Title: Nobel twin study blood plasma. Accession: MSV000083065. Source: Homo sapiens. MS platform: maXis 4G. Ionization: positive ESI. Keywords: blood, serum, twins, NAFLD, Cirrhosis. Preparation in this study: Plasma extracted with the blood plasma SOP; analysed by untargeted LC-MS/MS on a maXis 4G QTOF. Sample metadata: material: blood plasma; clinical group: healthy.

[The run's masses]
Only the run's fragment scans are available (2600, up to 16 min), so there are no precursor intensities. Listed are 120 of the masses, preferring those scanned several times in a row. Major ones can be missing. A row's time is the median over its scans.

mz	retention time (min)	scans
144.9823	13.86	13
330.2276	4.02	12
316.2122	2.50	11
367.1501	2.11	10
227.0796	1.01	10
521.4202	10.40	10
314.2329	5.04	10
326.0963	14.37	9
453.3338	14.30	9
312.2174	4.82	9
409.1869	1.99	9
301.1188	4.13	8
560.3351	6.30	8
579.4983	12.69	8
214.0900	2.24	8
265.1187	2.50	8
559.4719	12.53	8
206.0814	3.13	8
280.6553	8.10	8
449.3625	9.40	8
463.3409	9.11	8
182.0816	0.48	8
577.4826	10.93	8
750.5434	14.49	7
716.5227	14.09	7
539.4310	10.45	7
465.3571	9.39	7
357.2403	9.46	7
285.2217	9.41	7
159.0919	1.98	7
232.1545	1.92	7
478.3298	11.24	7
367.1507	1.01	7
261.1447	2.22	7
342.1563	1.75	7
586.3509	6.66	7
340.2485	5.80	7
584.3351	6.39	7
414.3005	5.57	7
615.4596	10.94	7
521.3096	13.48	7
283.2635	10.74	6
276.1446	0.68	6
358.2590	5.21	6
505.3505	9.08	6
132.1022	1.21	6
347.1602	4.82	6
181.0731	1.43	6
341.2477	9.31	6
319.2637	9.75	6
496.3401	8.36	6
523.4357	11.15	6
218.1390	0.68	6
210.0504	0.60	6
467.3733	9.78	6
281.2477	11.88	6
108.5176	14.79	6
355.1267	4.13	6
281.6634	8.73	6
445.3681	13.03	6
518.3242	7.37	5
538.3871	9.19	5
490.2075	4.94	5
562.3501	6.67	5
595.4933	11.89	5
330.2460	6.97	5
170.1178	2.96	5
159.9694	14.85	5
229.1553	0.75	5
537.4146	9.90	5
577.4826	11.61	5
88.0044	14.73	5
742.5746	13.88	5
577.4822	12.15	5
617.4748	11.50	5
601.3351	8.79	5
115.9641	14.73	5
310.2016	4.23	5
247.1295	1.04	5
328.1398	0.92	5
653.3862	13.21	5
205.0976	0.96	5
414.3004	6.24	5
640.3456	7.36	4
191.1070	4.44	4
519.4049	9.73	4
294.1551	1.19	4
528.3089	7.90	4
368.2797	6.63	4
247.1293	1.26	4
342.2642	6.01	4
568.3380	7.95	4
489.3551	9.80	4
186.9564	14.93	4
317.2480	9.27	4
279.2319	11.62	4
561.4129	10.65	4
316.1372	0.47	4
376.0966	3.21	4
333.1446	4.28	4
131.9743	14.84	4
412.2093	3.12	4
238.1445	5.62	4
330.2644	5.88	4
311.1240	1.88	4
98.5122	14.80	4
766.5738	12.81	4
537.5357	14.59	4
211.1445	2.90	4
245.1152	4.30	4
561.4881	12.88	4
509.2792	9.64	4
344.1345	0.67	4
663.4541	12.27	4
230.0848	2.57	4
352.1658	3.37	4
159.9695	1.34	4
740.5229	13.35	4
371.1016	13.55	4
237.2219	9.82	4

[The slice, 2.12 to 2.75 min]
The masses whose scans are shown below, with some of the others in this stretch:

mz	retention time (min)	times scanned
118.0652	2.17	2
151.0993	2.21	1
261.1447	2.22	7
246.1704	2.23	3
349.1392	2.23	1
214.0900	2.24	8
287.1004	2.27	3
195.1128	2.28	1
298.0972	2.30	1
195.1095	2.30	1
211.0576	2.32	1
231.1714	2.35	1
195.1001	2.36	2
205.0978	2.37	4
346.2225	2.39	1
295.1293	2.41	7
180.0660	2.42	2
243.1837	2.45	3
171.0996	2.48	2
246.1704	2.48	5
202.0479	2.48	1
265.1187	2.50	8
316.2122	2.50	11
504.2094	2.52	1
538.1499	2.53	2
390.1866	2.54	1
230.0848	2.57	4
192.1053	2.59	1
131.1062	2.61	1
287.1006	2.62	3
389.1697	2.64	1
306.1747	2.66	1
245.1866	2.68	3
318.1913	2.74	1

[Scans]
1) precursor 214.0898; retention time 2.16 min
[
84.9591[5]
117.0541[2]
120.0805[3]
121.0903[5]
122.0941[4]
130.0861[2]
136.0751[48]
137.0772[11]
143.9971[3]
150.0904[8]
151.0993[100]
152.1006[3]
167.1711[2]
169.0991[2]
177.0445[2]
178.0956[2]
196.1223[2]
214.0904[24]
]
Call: C10H16NO2S+; most likely C10H15NO2S as [M+H]+. No structure assigned. Class: Pyridines and derivatives. This scan alone may not settle the call.
Structure candidates for C10H15NO2S [M+H]+, most likely first:
  0.41 4-methoxy-3,5-dimethyl-2-(methylsulfinylmethyl)pyridine, COc1c(C)cnc(CS(C)=O)c1C
  0.59 other
Annotated peaks:
  214.0904 = C10H16NO2S+ precursor
  151.0993 = C9H13NO+•
  136.0751 = C8H10NO+

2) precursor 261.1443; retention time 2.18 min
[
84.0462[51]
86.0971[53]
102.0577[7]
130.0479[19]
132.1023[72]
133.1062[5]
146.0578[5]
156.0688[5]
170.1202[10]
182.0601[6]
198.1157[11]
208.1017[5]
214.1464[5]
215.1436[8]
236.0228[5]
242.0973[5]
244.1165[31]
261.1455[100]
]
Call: Ion formula C11H21N2O5+; adduct and structure open. This scan alone may not settle the call.

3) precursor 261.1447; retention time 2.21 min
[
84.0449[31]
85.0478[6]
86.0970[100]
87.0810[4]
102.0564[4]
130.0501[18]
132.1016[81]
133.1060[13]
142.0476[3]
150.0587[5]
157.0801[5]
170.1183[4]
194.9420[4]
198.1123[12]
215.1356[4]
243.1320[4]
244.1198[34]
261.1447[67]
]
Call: [M+H]+ of C11H20N2O5; a weak lead is gamma-Glutamylleucine, CC(C)CC(NC(=O)CCC(N)C(=O)O)C(=O)O or something close to it. Class: Carboxylic acids and derivatives.
Annotated peaks:
  261.1447 = C11H21N2O5+ precursor
  198.1123 = C10H16NO3+
  170.1183 = C9H16NO2+
  132.1016 = C6H14NO2+
  130.0501 = C5H8NO3+
  86.0970 = C5H12N+
  84.0449 = C4H6NO+

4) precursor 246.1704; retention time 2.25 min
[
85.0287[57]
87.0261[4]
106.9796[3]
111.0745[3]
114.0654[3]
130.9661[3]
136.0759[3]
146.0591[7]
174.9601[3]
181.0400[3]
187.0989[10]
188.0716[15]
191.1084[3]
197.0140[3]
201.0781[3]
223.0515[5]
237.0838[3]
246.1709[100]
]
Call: Tentative composition C12H24NO4+.
Annotated peaks:
  246.1709 = C12H24NO4+ precursor
  85.0287 = C4H5O2+

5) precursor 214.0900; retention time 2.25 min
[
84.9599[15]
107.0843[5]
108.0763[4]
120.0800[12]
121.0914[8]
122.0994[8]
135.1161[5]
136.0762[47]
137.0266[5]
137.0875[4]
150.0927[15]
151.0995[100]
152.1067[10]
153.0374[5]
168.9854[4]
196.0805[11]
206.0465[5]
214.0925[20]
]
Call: C10H16NO2S+; most likely C10H15NO2S as [M+H]+. No structure assigned. Class: Pyridines and derivatives. This scan alone may not settle the call.
Structure candidates for C10H15NO2S [M+H]+, most likely first:
  0.14 4-methoxy-3,5-dimethyl-2-(methylsulfinylmethyl)pyridine, COc1c(C)cnc(CS(C)=O)c1C
  0.86 other
Annotated peaks:
  153.0374 = C8H9OS+
  152.1067 = C9H14NO+
  151.0995 = C9H13NO+•
  136.0762 = C8H10NO+
  135.1161 = C10H15+
  120.0800 = C8H10N+

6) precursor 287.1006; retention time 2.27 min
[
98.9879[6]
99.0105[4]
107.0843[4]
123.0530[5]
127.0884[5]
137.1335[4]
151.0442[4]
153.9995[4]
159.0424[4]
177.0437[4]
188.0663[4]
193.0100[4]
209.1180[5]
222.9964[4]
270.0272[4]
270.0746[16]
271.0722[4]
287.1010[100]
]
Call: Tentative composition C13H16N2NaO4+. This scan alone may not settle the call.

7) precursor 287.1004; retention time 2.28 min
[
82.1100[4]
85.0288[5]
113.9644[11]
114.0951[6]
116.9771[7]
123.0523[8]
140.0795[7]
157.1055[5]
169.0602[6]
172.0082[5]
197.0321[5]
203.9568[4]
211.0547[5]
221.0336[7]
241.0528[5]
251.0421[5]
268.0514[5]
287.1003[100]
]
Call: Tentative composition C13H16N2NaO4+. This scan alone may not settle the call.

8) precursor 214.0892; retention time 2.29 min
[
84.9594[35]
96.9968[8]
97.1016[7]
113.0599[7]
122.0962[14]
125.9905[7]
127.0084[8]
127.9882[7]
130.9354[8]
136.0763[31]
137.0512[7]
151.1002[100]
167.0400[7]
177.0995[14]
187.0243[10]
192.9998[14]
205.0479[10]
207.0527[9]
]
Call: C10H16NO2S+; most likely C10H15NO2S as [M+H]+. No structure assigned. Class: Pyridines and derivatives. This scan alone may not settle the call.
Structure candidates for C10H15NO2S [M+H]+, most likely first:
  0.14 4-methoxy-3,5-dimethyl-2-(methylsulfinylmethyl)pyridine, COc1c(C)cnc(CS(C)=O)c1C
  0.86 other
Annotated peaks:
  151.1002 = C9H13NO+•
  136.0763 = C8H10NO+
  122.0962 = C8H12N+
  113.0599 = C6H9O2+
  97.1016 = C7H13+

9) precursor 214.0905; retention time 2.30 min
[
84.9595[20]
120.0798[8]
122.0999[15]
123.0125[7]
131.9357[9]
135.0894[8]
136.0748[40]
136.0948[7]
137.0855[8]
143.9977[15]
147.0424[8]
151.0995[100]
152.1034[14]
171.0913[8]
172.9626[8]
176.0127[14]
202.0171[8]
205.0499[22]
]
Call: Ion formula C10H16NO2S+; adduct and structure open. This scan alone may not settle the call.

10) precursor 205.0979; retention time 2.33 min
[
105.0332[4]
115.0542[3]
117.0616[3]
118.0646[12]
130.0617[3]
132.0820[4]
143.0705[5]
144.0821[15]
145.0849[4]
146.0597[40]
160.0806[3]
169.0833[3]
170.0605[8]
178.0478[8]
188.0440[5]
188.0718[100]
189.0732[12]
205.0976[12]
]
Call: [M+H]+ of C11H12N2O2, probably Tryptophan, NC(Cc1c[nH]c2ccccc12)C(=O)O. Class: Indoles and derivatives. This scan alone may not settle the call.
Structure candidates for C11H12N2O2 [M+H]+, most likely first:
  0.87 Tryptophan, NC(Cc1c[nH]c2ccccc12)C(=O)O
  0.13 other
Annotated peaks:
  205.0976 = C11H13N2O2+ precursor
  188.0718 = C11H10NO2+
  170.0605 = C11H8NO+
  146.0597 = C9H8NO+
  118.0646 = C8H8N+ (piece *c1c[nH]c2ccccc12)

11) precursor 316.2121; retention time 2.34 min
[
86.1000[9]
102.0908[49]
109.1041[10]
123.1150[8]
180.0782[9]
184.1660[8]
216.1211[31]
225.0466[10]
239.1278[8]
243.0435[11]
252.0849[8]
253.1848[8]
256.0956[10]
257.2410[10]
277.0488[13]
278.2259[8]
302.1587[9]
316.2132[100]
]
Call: Tentative composition C16H30NO5+.

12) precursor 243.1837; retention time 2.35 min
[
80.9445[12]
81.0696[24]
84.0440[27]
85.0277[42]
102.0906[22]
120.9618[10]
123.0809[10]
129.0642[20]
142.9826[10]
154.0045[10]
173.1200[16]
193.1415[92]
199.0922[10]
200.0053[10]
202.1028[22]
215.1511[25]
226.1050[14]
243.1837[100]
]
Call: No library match. Formula: undetermined. Low-mass fragments fit 81.0696 C6H9+.

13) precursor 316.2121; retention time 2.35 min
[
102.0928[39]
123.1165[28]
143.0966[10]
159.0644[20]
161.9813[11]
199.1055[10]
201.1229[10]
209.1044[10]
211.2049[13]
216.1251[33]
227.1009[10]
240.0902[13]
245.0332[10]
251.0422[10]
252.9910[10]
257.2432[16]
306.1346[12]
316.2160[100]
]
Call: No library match. Formula: undetermined. Low-mass fragments fit 123.1165 C9H15+.

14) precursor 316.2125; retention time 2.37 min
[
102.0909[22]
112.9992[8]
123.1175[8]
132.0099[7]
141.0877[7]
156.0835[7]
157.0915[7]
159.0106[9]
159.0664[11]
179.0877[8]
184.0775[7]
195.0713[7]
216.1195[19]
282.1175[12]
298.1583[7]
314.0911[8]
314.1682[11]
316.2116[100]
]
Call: Ion formula C16H30NO5+; adduct and structure open. This scan alone may not settle the call.

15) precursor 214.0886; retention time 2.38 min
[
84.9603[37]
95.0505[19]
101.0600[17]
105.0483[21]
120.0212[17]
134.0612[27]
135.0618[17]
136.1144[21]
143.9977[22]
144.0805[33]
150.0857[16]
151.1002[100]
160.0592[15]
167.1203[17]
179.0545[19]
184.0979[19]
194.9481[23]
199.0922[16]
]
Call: Tentative composition C10H16NO2S+. This scan alone may not settle the call.

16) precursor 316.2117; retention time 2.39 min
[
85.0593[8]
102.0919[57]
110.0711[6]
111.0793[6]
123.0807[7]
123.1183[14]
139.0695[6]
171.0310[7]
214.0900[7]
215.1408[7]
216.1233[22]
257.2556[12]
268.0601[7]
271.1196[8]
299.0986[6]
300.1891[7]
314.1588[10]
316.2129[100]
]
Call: Ion formula C16H30NO5+; adduct and structure open. This scan alone may not settle the call.

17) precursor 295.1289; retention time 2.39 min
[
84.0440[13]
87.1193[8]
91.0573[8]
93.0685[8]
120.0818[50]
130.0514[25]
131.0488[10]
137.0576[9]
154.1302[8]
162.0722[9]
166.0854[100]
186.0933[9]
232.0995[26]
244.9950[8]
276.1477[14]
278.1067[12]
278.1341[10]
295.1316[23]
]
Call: Ion formula C14H19N2O5+; adduct and structure open.

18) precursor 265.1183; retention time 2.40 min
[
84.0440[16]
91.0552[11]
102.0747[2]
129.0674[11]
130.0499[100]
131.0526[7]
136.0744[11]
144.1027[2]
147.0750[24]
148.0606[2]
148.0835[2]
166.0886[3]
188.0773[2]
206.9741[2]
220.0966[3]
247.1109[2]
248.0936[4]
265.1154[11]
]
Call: Tentatively Phenylacetylglutamine, NC(=O)CCC(NC(=O)Cc1ccccc1)C(=O)O (C13H16N2O4, [M+H]+). Class: Carboxylic acids and derivatives. This scan alone may not settle the call.
Structure candidates for C13H16N2O4 [M+H]+, most likely first:
  0.52 Phenylacetylglutamine, NC(=O)CCC(NC(=O)Cc1ccccc1)C(=O)O
  0.48 other
Annotated peaks:
  130.0499 = C5H8NO3+
  91.0552 = C7H7+
  84.0440 = C4H6NO+

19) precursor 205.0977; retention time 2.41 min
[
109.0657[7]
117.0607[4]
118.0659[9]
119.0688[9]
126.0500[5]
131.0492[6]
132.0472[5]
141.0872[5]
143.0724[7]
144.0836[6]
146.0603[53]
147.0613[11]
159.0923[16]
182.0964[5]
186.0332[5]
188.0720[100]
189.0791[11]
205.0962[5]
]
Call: Ion formula C11H13N2O2+; adduct and structure open. This scan alone may not settle the call.

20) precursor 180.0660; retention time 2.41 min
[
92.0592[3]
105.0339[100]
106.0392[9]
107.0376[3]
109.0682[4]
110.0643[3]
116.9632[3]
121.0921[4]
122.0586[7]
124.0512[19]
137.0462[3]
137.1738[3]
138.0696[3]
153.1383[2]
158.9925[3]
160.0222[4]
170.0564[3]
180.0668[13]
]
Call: Ion formula C9H10NO3+; adduct and structure open. This scan alone may not settle the call.
Annotated peaks:
  180.0668 = C9H10NO3+ precursor
  124.0512 = C7H8O2+•
  105.0339 = C7H5O+

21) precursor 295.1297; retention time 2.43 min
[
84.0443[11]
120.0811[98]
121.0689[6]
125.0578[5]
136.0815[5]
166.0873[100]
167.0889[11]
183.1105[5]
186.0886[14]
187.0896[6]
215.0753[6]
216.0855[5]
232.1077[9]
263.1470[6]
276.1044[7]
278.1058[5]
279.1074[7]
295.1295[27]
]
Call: Tentatively Glutamylphenylalanine, NC(CCC(=O)NC(Cc1ccccc1)C(=O)O)C(=O)O (C14H18N2O5, [M+H]+). Class: Carboxylic acids and derivatives.
Structure candidates for C14H18N2O5 [M+H]+, most likely first:
  0.56 Glutamylphenylalanine, NC(CCC(=O)NC(Cc1ccccc1)C(=O)O)C(=O)O
  0.44 other
Annotated peaks:
  295.1295 = C14H19N2O5+ precursor
  166.0873 = C9H12NO2+
  120.0811 = C8H10N+
  84.0443 = C4H6NO+

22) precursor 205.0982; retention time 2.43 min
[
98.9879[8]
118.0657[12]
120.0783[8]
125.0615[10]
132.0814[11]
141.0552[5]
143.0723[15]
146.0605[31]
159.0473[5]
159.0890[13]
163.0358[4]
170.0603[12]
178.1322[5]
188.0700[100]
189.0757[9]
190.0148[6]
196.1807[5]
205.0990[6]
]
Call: [M+H]+ of C11H12N2O2, probably Tryptophan, NC(Cc1c[nH]c2ccccc12)C(=O)O. Class: Indoles and derivatives. This scan alone may not settle the call.
Structure candidates for C11H12N2O2 [M+H]+, most likely first:
  0.78 Tryptophan, NC(Cc1c[nH]c2ccccc12)C(=O)O
  0.22 other
Annotated peaks:
  205.0990 = C11H13N2O2+ precursor
  188.0700 = C11H10NO2+
  170.0603 = C11H8NO+
  146.0605 = C9H8NO+
  143.0723 = C10H9N+•
  132.0814 = C9H10N+ (piece *Cc1c[nH]c2ccccc12)
  118.0657 = C8H8N+ (piece *c1c[nH]c2ccccc12)

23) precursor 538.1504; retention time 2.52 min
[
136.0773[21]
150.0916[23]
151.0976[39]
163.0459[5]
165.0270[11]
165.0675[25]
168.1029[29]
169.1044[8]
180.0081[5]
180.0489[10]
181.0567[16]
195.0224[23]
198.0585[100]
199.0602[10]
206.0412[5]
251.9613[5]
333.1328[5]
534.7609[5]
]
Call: Tentative composition C23H28N3O10S+.
Annotated peaks:
  206.0412 = C5H8N3O6+
  198.0585 = C9H12NO2S+
  181.0567 = C9H11NOS+•
  180.0489 = C9H10NOS+
  168.1029 = C9H14NO2+
  151.0976 = C6H15O4+
  150.0916 = C9H12NO+

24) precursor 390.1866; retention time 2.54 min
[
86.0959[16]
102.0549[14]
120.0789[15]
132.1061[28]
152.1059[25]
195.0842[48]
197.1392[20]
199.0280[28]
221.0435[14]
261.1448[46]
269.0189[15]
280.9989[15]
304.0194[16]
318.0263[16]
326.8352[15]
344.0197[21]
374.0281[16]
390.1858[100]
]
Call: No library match. Formula: undetermined. Precursor loses C5H7NO3 to 261.1448. Low-mass fragments fit 102.0549 C4H8NO2+, 86.0959 C5H12N+.

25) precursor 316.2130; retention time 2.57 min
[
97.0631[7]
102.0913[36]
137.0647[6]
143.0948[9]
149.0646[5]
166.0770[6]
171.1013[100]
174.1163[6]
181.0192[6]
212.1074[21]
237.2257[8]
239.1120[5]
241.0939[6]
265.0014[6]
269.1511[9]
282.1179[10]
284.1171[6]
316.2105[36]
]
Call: C16H30NO5+; most likely C16H29NO5 as [M+H]+. No structure assigned. This scan alone may not settle the call.
Structure candidates for C16H29NO5 [M+H]+, most likely first:
  0.32 COC(=O)CCC(=O)OCCN1C(C)(C)CC(O)CC1(C)C
  0.68 other
Annotated peaks:
  316.2105 = C16H30NO5+ precursor
  171.1013 = C9H15O3+
  102.0913 = C5H12NO+

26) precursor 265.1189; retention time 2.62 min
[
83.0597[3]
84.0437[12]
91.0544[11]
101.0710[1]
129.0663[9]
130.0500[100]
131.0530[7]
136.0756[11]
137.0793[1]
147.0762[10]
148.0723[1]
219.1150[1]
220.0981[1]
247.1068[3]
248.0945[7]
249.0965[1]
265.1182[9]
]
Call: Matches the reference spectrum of Phenylacetylglutamine. Formula C13H16N2O4, ion [M+H]+, structure N=C(O)CCC(N=C(O)Cc1ccccc1)C(=O)O. Class: Carboxylic acids and derivatives.
Annotated peaks:
  265.1182 = C13H17N2O4+ precursor
  147.0762 = C5H11N2O3+
  136.0756 = C8H10NO+ (piece *N=C(O)Cc1ccccc1)
  130.0500 = C5H8NO3+ (piece *C(CCC(=N)O)C(=O)O)
  129.0663 = C5H9N2O2+
  101.0710 = C4H9N2O+
  91.0544 = C7H7+ benzyl/tropylium
  84.0437 = C4H6NO+
  83.0597 = C4H7N2+

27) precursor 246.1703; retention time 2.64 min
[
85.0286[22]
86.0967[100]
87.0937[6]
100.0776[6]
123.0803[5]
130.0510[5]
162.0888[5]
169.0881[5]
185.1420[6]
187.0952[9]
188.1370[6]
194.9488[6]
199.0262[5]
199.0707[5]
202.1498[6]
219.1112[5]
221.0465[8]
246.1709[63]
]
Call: Tentative composition C12H24NO4+.
Annotated peaks:
  246.1709 = C12H24NO4+ precursor
  130.0510 = C5H8NO3+
  123.0803 = C8H11O+
  86.0967 = C5H12N+
  85.0286 = C4H5O2+

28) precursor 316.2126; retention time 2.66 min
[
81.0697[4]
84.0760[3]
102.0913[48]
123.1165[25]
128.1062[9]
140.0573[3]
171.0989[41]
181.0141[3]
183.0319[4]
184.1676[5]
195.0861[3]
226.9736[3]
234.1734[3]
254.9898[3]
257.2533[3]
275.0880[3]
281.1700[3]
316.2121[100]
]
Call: Tentative composition C16H30NO5+. This scan alone may not settle the call.
Annotated peaks:
  316.2121 = C16H30NO5+ precursor
  128.1062 = C7H14NO+
  123.1165 = C9H15+
  102.0913 = C5H12NO+
  81.0697 = C6H9+

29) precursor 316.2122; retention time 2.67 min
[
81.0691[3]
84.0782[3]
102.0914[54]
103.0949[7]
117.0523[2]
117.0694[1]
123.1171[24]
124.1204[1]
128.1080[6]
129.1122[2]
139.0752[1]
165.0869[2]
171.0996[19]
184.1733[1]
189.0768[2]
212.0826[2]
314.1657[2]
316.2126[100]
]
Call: Tentative composition C16H30NO5+. This scan alone may not settle the call.
Annotated peaks:
  316.2126 = C16H30NO5+ precursor
  128.1080 = C7H14NO+
  123.1171 = C9H15+
  102.0914 = C5H12NO+
  81.0691 = C6H9+

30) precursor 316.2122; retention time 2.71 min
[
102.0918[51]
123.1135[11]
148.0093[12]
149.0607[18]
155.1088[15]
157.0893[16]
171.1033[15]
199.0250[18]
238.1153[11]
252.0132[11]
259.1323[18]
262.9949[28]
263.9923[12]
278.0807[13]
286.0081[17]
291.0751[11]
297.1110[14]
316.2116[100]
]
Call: Tentative composition C16H30NO5+. This scan alone may not settle the call.

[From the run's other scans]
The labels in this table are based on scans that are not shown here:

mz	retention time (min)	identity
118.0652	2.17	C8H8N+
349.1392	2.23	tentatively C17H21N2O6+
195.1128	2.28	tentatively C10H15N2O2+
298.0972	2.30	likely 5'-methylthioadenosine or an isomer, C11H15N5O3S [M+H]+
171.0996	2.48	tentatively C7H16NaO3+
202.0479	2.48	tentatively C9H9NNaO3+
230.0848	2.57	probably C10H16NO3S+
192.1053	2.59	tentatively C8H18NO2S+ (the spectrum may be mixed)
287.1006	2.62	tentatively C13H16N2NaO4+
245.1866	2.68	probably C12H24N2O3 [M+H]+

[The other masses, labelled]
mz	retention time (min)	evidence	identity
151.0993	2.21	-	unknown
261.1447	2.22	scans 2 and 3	tentatively gamma-Glutamylleucine or an isomer, C11H20N2O5 [M+H]+
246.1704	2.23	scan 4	tentatively C12H24NO4+
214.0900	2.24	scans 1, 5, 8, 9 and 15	probably C10H15NO2S [M+H]+
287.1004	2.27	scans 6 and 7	tentatively C13H16N2NaO4+
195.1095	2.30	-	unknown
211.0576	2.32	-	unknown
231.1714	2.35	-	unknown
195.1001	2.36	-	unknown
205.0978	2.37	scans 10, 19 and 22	likely Tryptophan, C11H12N2O2 [M+H]+
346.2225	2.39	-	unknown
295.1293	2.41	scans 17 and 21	tentatively Glutamylphenylalanine, C14H18N2O5 [M+H]+
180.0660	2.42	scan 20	probably C9H10NO3+
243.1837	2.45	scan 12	unknown
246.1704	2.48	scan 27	tentatively C12H24NO4+
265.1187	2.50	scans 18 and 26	putatively Phenylacetylglutamine, C13H16N2O4 [M+H]+
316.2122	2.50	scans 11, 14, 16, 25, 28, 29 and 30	probably C16H29NO5 [M+H]+
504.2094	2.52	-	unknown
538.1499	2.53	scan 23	tentatively C23H28N3O10S+
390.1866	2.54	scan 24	unknown
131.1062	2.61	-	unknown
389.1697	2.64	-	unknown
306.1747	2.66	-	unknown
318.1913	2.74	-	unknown